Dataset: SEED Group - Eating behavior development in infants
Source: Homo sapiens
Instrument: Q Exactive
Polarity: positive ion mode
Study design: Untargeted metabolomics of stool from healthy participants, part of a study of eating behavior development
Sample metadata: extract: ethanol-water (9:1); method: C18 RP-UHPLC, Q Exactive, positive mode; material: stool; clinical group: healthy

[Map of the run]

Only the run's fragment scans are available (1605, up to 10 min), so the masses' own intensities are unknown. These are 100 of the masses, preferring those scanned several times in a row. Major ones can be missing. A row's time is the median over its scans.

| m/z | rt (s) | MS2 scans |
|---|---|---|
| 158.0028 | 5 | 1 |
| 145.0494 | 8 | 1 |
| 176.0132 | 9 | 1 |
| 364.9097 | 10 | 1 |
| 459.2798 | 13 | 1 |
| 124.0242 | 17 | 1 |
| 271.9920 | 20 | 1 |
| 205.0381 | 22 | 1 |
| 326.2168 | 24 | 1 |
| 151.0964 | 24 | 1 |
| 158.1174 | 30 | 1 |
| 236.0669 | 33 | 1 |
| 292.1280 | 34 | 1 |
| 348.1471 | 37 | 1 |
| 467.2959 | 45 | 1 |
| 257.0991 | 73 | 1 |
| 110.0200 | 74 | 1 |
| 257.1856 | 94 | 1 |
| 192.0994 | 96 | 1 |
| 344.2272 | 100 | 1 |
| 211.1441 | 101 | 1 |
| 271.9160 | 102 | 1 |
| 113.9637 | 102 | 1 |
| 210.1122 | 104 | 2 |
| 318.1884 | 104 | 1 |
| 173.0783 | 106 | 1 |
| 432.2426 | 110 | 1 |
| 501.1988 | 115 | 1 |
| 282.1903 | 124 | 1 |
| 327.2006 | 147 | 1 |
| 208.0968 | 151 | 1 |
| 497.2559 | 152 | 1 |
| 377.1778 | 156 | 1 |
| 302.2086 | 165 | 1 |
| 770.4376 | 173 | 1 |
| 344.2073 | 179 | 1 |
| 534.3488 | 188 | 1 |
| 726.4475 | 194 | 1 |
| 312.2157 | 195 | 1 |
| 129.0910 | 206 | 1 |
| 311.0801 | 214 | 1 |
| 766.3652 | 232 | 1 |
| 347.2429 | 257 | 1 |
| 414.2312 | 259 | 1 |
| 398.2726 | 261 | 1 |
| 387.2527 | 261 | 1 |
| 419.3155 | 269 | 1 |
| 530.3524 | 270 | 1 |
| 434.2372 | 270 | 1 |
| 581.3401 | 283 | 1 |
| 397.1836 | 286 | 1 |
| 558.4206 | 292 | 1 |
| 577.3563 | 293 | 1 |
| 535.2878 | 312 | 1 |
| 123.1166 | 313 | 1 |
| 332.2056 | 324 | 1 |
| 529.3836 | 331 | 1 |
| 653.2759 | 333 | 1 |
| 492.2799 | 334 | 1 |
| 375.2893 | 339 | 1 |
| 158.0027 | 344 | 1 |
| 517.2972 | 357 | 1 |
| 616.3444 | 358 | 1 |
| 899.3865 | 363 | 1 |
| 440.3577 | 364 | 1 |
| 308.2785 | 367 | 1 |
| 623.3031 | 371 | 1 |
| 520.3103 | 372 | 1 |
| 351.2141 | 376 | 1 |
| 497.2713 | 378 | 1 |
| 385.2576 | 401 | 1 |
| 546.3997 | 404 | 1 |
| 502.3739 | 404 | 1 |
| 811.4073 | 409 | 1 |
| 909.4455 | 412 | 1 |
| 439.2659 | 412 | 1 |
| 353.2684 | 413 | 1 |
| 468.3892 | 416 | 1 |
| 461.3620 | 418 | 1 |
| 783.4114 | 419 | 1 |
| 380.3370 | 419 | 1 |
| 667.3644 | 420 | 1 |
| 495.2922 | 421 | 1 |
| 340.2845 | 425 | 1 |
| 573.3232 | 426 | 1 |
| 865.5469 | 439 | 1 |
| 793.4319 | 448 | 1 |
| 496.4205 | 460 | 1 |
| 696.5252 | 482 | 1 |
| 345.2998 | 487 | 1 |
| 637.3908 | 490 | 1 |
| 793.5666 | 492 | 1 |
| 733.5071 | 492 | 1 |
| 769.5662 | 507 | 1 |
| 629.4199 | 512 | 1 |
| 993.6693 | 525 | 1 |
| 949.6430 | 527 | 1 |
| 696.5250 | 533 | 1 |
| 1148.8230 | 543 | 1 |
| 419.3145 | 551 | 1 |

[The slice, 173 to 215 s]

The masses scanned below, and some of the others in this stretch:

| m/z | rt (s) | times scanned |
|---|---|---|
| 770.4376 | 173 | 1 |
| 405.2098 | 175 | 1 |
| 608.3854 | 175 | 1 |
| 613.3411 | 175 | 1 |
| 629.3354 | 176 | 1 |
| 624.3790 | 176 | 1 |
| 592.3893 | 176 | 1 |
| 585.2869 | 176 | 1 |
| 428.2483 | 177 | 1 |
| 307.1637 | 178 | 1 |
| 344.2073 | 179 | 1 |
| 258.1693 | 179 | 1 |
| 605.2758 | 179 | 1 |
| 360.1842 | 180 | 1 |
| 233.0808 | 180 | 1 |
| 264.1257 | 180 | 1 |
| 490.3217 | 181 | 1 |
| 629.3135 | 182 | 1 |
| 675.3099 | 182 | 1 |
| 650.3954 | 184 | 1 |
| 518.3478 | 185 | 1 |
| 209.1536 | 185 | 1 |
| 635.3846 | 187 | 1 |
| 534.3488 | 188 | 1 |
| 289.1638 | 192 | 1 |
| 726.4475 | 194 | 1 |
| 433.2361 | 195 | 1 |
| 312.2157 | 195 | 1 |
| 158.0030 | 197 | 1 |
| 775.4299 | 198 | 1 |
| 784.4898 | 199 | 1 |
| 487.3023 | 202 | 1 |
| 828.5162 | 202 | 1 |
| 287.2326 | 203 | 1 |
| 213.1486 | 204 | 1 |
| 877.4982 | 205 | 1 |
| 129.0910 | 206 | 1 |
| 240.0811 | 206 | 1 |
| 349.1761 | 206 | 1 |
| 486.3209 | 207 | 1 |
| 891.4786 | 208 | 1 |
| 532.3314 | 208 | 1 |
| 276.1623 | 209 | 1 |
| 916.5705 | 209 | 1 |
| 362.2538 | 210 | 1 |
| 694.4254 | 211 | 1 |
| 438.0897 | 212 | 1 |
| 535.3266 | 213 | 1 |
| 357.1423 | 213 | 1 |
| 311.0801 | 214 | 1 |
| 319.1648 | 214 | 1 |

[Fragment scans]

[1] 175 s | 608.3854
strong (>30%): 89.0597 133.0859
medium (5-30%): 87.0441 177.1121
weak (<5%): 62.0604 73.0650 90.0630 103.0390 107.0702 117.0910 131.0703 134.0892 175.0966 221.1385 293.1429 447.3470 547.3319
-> Tentative: HO-PEG13-OH (C26H54O14, [M+NH4]+), OCCOCCOCCOCCOCCOCCOCCOCCOCCOCCOCCOCCOCCO, or a close isomer.
Fragment ions: 73.0650 = C4H9O+ | 87.0441 = C4H7O2+ | 89.0597 = C4H9O2+ | 117.0910 = C6H13O2+ | 177.1121 = C8H17O4+ | 221.1385 = C10H21O5+

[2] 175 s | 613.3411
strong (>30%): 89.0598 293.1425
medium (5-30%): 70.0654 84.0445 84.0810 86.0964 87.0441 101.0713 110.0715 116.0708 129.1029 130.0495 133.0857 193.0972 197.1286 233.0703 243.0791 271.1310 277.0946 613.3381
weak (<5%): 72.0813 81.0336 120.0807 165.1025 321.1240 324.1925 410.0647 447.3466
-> Elutes with scan 1, and together they fit one molecule, C26H54O14, as [M+NH4]+ there and [M+Na]+ here. From this scan alone: Fragments with one fitting formula: 130.0495 C5H8NO3+, 129.1029 C6H13N2O+, 116.0708 C5H10NO2+, 101.0713 C4H9N2O+, 89.0598 C4H9O2+, 87.0441 C4H7O2+, 86.0964 C5H12N+, 84.0810 C5H10N+, 84.0445 C4H6NO+, 70.0654 C4H8N+. Often a marker: 89.0598 (polyethylene glycol unit), 86.0964 (leucine or isoleucine immonium), 70.0654 (proline immonium); isomers are possible.

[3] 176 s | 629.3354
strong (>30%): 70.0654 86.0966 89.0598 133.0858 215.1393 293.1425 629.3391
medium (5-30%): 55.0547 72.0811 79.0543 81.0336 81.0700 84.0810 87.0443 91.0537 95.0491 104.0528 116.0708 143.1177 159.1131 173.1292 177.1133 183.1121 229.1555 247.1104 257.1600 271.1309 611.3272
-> Mass differences fit H2O to 611.3272. Fragments with one fitting formula: 116.0708 C5H10NO2+, 91.0537 C7H7+, 89.0598 C4H9O2+, 87.0443 C4H7O2+, 86.0966 C5H12N+, 84.0810 C5H10N+, 81.0700 C6H9+, 81.0336 C5H5O+, 79.0543 C6H7+, 72.0811 C4H10N+, 70.0654 C4H8N+, 55.0547 C4H7+. Often a marker: 89.0598 (polyethylene glycol unit), 86.0966 (leucine or isoleucine immonium), 84.0810 (lysine or pipecolate immonium); isomers are possible.

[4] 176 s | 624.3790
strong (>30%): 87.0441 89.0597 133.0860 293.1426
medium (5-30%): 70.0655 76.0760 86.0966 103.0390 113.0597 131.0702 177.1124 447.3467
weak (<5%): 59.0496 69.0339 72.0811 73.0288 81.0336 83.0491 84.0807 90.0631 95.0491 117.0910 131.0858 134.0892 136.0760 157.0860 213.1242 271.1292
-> Fragments with one fitting formula: 113.0597 C6H9O2+, 103.0390 C4H7O3+, 89.0597 C4H9O2+, 87.0441 C4H7O2+, 86.0966 C5H12N+, 76.0760 C3H10NO+, 70.0655 C4H8N+. Often a marker: 89.0597 (polyethylene glycol unit); isomers are possible.

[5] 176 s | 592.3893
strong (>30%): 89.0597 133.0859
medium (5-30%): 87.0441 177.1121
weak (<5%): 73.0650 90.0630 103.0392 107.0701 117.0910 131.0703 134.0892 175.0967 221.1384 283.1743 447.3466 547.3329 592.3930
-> Ion C26H58NO13+, likely [M+NH4]+ of C26H54O13; structure open. Likely class: Organooxygen compounds.
Possible structures for C26H54O13 [M+NH4]+ (probability): CCOCCOCCOCCOCCOCCOCCOCCOCCOCCOCCOCCOCCO 0.43 | OCCOCCOCCOCCOCCOCCCCOCCOCCOCCOCCOCCOCCO 0.05 | other 0.52
Fragment ions: 87.0441 = C4H7O2+ | 89.0597 = C4H9O2+ | 177.1121 = C8H17O4+ | 592.3930 = C26H58NO13+ (precursor)

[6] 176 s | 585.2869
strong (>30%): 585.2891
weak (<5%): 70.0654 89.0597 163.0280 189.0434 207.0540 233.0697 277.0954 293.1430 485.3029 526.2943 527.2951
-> Fragments with one fitting formula: 89.0597 C4H9O2+, 70.0654 C4H8N+. Often a marker: 89.0597 (polyethylene glycol unit), 70.0654 (proline immonium); isomers are possible.

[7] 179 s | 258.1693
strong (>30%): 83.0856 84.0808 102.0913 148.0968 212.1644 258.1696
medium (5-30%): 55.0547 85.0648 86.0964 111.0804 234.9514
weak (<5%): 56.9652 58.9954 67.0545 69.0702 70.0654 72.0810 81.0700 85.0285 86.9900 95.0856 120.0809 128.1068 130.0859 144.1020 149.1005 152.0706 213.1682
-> Ion C13H24NO4+, likely [M+H]+ of C13H23NO4; structure open.
Fragment ions: 55.0547 = C4H7+ | 70.0654 = C4H8N+ | 83.0856 = C6H11+ | 84.0808 = C5H10N+ | 85.0648 = C5H9O+ | 86.0964 = C5H12N+ | 102.0913 = C5H12NO+ | 111.0804 = C7H11O+ | 148.0968 = C6H14NO3+ | 212.1644 = C12H22NO2+ loss of CH2O2 | 258.1696 = C13H24NO4+ (precursor)

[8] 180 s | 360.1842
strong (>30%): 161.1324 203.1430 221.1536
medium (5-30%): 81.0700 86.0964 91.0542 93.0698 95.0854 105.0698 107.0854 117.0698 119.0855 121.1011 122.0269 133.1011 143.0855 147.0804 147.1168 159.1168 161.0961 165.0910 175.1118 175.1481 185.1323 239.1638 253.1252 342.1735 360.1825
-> Ion C17H30NO5S+, likely [M+H]+ of C17H29NO5S; structure open.
Fragment ions: 81.0700 = C6H9+ | 86.0964 = C5H12N+ | 91.0542 = C7H7+ | 93.0698 = C7H9+ | 95.0854 = C7H11+ | 105.0698 = C8H9+ | 107.0854 = C8H11+ | 117.0698 = C9H9+ | 119.0855 = C9H11+ | 121.1011 = C9H13+ | 122.0269 = C3H8NO2S+ | 143.0855 = C11H11+ | 147.0804 = C10H11O+ | 147.1168 = C11H15+ | 159.1168 = C12H15+ | 161.0961 = C11H13O+ | 161.1324 = C12H17+ | 165.0910 = C10H13O2+ | 175.1118 = C12H15O+ | 175.1481 = C13H19+ | 185.1323 = C14H17+ | 203.1430 = C14H19O+ | 221.1536 = C14H21O2+ | 239.1638 = C14H23O3+ | 253.1252 = C14H21O2S+ | 342.1735 = C17H28NO4S+ loss of H2O | 360.1825 = C17H30NO5S+ (precursor)

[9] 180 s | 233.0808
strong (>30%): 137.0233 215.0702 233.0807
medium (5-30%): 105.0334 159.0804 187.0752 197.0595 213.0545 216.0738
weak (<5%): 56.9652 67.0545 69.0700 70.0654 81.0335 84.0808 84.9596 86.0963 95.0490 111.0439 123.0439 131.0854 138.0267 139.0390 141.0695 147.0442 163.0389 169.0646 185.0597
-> Ion C13H13O4+, likely [M+H]+ of C13H12O4; structure open.
Fragment ions: 95.0490 = C6H7O+ | 105.0334 = C7H5O+ | 137.0233 = C7H5O3+ loss of C6H8O | 139.0390 = C7H7O3+ loss of C6H6O | 159.0804 = C11H11O+ loss of C2H2O3 | 187.0752 = C12H11O2+ loss of CH2O2 | 197.0595 = C13H9O2+ loss of 2 H2O | 215.0702 = C13H11O3+ loss of H2O | 233.0807 = C13H13O4+ (precursor)

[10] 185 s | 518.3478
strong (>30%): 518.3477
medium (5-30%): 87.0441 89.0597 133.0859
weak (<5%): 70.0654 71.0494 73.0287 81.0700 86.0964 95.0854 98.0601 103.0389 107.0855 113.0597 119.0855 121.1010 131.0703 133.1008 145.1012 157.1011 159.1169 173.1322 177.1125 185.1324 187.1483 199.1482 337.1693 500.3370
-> Best ion formula, uncertain: C30H48NO6+.
Fragment ions: 70.0654 = C4H8N+ | 71.0494 = C4H7O+ | 73.0287 = C3H5O2+ | 81.0700 = C6H9+ | 86.0964 = C5H12N+ | 87.0441 = C4H7O2+ | 95.0854 = C7H11+ | 98.0601 = C5H8NO+ | 103.0389 = C4H7O3+ | 107.0855 = C8H11+ | 113.0597 = C6H9O2+ | 119.0855 = C9H11+ | 121.1010 = C9H13+ | 131.0703 = C6H11O3+ | 145.1012 = C11H13+ | 157.1011 = C12H13+ | 159.1169 = C12H15+ | 173.1322 = C13H17+ | 185.1324 = C14H17+ | 187.1483 = C14H19+ | 199.1482 = C15H19+ | 500.3370 = C30H46NO5+ loss of H2O | 518.3477 = C30H48NO6+ (precursor)

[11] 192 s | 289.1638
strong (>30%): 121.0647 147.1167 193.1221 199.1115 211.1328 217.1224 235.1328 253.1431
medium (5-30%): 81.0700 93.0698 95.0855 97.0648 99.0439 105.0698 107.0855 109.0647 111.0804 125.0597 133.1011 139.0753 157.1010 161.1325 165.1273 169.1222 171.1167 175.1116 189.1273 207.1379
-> Ion C14H25O6+, likely [M+H]+ of C14H24O6; structure open.
Possible structures for C14H24O6 [M+H]+ (probability): 3,10-dihydroxy-4,9-dimethyldodec-6-enedioic acid, CC(CC=CCC(C)C(O)CC(=O)O)C(O)CC(=O)O 0.30 | other 0.70
Fragment ions: 81.0700 = C6H9+ | 93.0698 = C7H9+ | 95.0855 = C7H11+ | 97.0648 = C6H9O+ | 99.0439 = C5H7O2+ | 105.0698 = C8H9+ | 107.0855 = C8H11+ | 109.0647 = C7H9O+ | 111.0804 = C7H11O+ | 121.0647 = C8H9O+ | 125.0597 = C7H9O2+ | 139.0753 = C8H11O2+ | 147.1167 = C11H15+ | 157.1010 = C12H13+ | 161.1325 = C12H17+ | 165.1273 = C11H17O+ | 169.1222 = C10H17O2+ | 171.1167 = C13H15+ | 175.1116 = C12H15O+ | 189.1273 = C13H17O+ | 193.1221 = C12H17O2+ | 199.1115 = C14H15O+ | 207.1379 = C13H19O2+ | 211.1328 = C12H19O3+ loss of C2H6O3 | 217.1224 = C14H17O2+ | 235.1328 = C14H19O3+ loss of 3 H2O | 253.1431 = C14H21O4+ loss of 2 H2O

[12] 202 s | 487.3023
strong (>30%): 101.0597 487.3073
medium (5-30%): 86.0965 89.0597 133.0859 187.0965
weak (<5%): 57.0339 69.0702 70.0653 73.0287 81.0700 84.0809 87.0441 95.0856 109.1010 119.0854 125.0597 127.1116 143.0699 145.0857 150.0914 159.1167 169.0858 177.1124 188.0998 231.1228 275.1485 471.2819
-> Formula candidates: C24H43N2O8+ 0.16. Fragments with one fitting formula: 89.0597 C4H9O2+, 86.0965 C5H12N+. Often a marker: 89.0597 (polyethylene glycol unit); isomers are possible.

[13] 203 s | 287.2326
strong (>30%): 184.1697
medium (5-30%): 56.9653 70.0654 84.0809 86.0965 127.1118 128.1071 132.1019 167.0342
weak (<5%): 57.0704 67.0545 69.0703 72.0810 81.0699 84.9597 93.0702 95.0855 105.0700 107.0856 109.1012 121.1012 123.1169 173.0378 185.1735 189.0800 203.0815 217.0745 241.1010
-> Likely carboxymethyl-dimethyl-[3-(octanoylamino)propyl]azanium, CCCCCCCC(=O)NCCC[N+](C)(C)CC(=O)[O-] (C15H30N2O3, [M+H]+).
Possible structures for C15H30N2O3 [M+H]+ (probability): carboxymethyl-dimethyl-[3-(octanoylamino)propyl]azanium, CCCCCCCC(=O)NCCC[N+](C)(C)CC(=O)[O-] 0.72 | other 0.28
Fragment ions: 70.0654 = C4H8N+ | 72.0810 = C4H10N+ | 81.0699 = C6H9+ | 84.0809 = C5H10N+ | 86.0965 = C5H12N+ | 95.0855 = C7H11+ | 127.1118 = C8H15O+ (*C(=O)CCCCCCC) | 128.1071 = C7H14NO+ | 132.1019 = C6H14NO2+ (*CC[N+](C)(C)CC(=O)[O-]) | 184.1697 = C11H22NO+ (*CCCNC(=O)CCCCCCC)

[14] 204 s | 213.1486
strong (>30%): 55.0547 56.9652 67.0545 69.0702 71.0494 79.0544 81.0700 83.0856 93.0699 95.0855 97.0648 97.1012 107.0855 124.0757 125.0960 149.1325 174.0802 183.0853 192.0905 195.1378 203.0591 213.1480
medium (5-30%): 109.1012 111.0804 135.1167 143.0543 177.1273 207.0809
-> Mass differences fit H2O to 195.1378, 2 H2O to 177.1273, CH2O2 + H2O to 149.1325. Fragments with one fitting formula: 149.1325 C11H17+, 135.1167 C10H15+, 109.1012 C8H13+, 107.0855 C8H11+, 97.1012 C7H13+, 97.0648 C6H9O+, 95.0855 C7H11+, 93.0699 C7H9+, 83.0856 C6H11+, 81.0700 C6H9+, 79.0544 C6H7+, 71.0494 C4H7O+, 69.0702 C5H9+, 67.0545 C5H7+, 55.0547 C4H7+.

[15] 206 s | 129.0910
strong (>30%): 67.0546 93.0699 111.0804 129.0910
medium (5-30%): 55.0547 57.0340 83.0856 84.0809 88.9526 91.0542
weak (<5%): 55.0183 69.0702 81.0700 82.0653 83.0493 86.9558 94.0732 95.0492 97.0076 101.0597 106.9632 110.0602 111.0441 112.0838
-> Ion C7H13O2+, likely [M+H]+ of C7H12O2; structure open.
Fragment ions: 55.0547 = C4H7+ loss of C3H6O2 | 57.0340 = C3H5O+ loss of C4H8O | 67.0546 = C5H7+ loss of C2H6O2 | 83.0493 = C5H7O+ loss of C2H6O | 83.0856 = C6H11+ loss of CH2O2 | 93.0699 = C7H9+ loss of 2 H2O | 95.0492 = C6H7O+ | 101.0597 = C5H9O2+ loss of C2H4 | 111.0804 = C7H11O+ loss of H2O | 129.0910 = C7H13O2+ (precursor)

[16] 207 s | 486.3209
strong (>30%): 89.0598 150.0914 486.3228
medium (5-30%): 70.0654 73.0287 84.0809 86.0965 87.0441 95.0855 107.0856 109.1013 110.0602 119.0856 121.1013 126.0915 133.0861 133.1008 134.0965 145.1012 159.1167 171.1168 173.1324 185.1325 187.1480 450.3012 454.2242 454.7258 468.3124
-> Mass differences fit H2O to 468.3124, 2 H2O to 450.3012. Fragments with one fitting formula: 173.1324 C13H17+, 171.1168 C13H15+, 159.1167 C12H15+, 150.0914 C9H12NO+, 145.1012 C11H13+, 134.0965 C9H12N+, 126.0915 C7H12NO+, 121.1013 C9H13+, 119.0856 C9H11+, 110.0602 C6H8NO+, 109.1013 C8H13+, 107.0856 C8H11+, 95.0855 C7H11+, 89.0598 C4H9O2+, 87.0441 C4H7O2+, 86.0965 C5H12N+, 84.0809 C5H10N+, 73.0287 C3H5O2+, 70.0654 C4H8N+. Often a marker: 89.0598 (polyethylene glycol unit), 86.0965 (leucine or isoleucine immonium), 84.0809 (lysine or pipecolate immonium); isomers are possible.

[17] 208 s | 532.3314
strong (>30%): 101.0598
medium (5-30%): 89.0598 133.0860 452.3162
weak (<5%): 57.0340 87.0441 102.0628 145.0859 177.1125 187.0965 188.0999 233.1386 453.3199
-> Ion C23H50NO12+, likely [M+NH4]+ of C23H46O12; structure open.
Possible structures for C23H46O12 [M+NH4]+ (probability): COC(=O)CCCOCCOCCOCCOCCOCCOCCOCCOCCOCCO (in silico) 0.04 | CCOC(=O)CCOCCOCCOCCOCCOCCOCCOCCOCCOCCO 0.04 | OCCOCCOCCOCCOCCOCCOCCOCCOCCOCCOCC1CO1 0.03 | other 0.89
Fragment ions: 89.0598 = C4H9O2+ | 101.0598 = C5H9O2+

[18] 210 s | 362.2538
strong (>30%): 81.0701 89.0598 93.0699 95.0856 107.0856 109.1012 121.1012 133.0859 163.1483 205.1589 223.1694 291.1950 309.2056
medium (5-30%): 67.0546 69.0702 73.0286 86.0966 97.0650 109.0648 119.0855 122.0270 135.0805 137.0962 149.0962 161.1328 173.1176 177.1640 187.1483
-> Ion C18H36NO6+, likely [M+H]+ of C18H35NO6; structure open. Likely class: Carboxylic acids and derivatives. This scan alone may not settle the call.
Possible structures for C18H35NO6 [M+H]+ (probability): O=C(O)CNC(=O)CCCCCCCC(O)C(O)CCCCCCO (in silico) 0.15 | other 0.85
Fragment ions: 67.0546 = C5H7+ | 69.0702 = C5H9+ | 73.0286 = C3H5O2+ | 81.0701 = C6H9+ | 86.0966 = C5H12N+ | 89.0598 = C4H9O2+ | 93.0699 = C7H9+ | 95.0856 = C7H11+ | 97.0650 = C6H9O+ | 107.0856 = C8H11+ | 109.0648 = C7H9O+ | 109.1012 = C8H13+ | 119.0855 = C9H11+ | 121.1012 = C9H13+ | 135.0805 = C9H11O+ | 137.0962 = C9H13O+ | 149.0962 = C10H13O+ | 161.1328 = C12H17+ | 163.1483 = C12H19+ | 173.1176 = C9H17O3+ | 177.1640 = C13H21+ | 187.1483 = C14H19+ | 291.1950 = C18H27O3+ | 309.2056 = C18H29O4+ loss of 2 H2O + NH3

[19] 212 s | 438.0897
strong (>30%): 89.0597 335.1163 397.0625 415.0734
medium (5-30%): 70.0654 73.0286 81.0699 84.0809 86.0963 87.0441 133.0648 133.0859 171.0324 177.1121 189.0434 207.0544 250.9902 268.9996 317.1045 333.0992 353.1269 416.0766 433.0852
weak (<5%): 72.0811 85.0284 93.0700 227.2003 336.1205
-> Fragments with one fitting formula: 89.0597 C4H9O2+, 87.0441 C4H7O2+, 86.0963 C5H12N+, 84.0809 C5H10N+, 81.0699 C6H9+, 73.0286 C3H5O2+, 70.0654 C4H8N+. Often a marker: 89.0597 (polyethylene glycol unit); isomers are possible.

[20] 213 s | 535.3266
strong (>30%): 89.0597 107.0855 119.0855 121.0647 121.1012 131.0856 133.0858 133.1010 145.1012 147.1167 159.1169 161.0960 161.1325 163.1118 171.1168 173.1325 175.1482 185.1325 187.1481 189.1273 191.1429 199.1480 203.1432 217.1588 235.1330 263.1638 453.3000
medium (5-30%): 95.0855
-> Ion C30H47O8+, likely [M+H]+ of C30H46O8; structure open.
Fragment ions: 95.0855 = C7H11+ | 107.0855 = C8H11+ | 119.0855 = C9H11+ | 121.0647 = C8H9O+ | 121.1012 = C9H13+ | 131.0856 = C10H11+ | 145.1012 = C11H13+ | 147.1167 = C11H15+ | 159.1169 = C12H15+ | 161.0960 = C11H13O+ | 161.1325 = C12H17+ | 163.1118 = C11H15O+ | 171.1168 = C13H15+ | 173.1325 = C13H17+ | 175.1482 = C13H19+ | 185.1325 = C14H17+ | 187.1481 = C14H19+ | 189.1273 = C13H17O+ | 191.1429 = C13H19O+ | 199.1480 = C15H19+ | 203.1432 = C14H19O+ | 217.1588 = C15H21O+ | 235.1330 = C14H19O3+ | 263.1638 = C16H23O3+ | 453.3000 = C29H41O4+

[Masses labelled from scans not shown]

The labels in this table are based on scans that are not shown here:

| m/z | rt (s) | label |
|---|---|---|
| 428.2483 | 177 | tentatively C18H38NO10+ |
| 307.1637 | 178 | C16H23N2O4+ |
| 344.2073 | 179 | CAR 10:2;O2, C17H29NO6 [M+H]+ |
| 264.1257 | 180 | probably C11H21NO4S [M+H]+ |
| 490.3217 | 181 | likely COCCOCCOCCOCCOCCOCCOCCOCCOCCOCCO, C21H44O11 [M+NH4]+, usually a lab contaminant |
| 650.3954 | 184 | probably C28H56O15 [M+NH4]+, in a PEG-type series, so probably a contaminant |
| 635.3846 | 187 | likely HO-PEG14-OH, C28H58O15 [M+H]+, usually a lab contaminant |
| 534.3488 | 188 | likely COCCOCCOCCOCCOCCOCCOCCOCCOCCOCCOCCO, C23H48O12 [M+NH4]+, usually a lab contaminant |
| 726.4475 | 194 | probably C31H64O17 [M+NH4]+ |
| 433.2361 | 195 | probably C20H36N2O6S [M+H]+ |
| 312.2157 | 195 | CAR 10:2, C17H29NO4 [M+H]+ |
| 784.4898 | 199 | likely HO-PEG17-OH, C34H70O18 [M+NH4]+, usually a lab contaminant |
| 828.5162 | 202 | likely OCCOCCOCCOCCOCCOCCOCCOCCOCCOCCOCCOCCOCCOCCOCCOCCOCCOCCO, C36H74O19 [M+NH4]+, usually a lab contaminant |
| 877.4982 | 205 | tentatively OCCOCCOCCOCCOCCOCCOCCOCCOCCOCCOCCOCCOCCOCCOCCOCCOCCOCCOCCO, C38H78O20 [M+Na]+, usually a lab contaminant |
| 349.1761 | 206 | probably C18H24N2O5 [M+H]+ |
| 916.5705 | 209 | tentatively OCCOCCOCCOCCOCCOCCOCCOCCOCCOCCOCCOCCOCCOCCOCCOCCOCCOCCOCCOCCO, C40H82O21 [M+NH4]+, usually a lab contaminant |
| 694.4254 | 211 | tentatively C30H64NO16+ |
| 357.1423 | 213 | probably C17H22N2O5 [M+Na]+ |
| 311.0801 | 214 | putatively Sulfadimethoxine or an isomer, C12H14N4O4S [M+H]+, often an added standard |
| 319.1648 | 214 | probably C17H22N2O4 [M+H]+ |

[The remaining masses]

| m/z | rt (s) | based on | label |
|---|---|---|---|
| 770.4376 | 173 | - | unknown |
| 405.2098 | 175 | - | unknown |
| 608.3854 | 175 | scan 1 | tentatively HO-PEG13-OH or an isomer, C26H54O14 [M+NH4]+, usually a lab contaminant |
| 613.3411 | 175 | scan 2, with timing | probably [M+Na]+ of the molecule that gives 608.3854 (tentatively HO-PEG13-OH or an isomer), usually a lab contaminant |
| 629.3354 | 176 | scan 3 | unknown |
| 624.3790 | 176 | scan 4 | unknown |
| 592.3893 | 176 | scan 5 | probably C26H54O13 [M+NH4]+, in a PEG-type series, so probably a contaminant |
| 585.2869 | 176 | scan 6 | unknown |
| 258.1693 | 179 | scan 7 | probably C13H23NO4 [M+H]+ |
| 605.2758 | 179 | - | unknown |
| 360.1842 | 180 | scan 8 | probably C17H29NO5S [M+H]+ |
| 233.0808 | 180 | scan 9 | probably C13H12O4 [M+H]+ |
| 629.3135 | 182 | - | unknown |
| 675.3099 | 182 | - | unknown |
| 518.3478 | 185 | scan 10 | tentatively C30H48NO6+ |
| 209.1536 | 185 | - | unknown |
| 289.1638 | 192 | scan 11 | probably C14H24O6 [M+H]+ |
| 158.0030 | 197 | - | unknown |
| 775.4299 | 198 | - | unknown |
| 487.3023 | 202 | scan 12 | unknown |
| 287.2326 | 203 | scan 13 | likely carboxymethyl-dimethyl-[3-(octanoylamino)propyl]azanium, C15H30N2O3 [M+H]+, usually a lab contaminant |
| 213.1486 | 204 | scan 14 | unknown |
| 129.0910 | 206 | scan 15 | probably C7H12O2 [M+H]+ |
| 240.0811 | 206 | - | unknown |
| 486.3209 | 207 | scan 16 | unknown |
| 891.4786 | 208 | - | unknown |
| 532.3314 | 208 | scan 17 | probably C23H46O12 [M+NH4]+ |
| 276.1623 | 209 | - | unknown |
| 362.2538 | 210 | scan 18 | probably C18H35NO6 [M+H]+ |
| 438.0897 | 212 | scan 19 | unknown |
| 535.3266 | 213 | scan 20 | probably C30H46O8 [M+H]+ |

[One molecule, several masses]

- At 175 s, 2 masses probably come from one molecule, tentatively HO-PEG13-OH or an isomer (C26H54O14), usually a lab contaminant: 608.3854 [M+NH4]+ and 613.3411 [M+Na]+.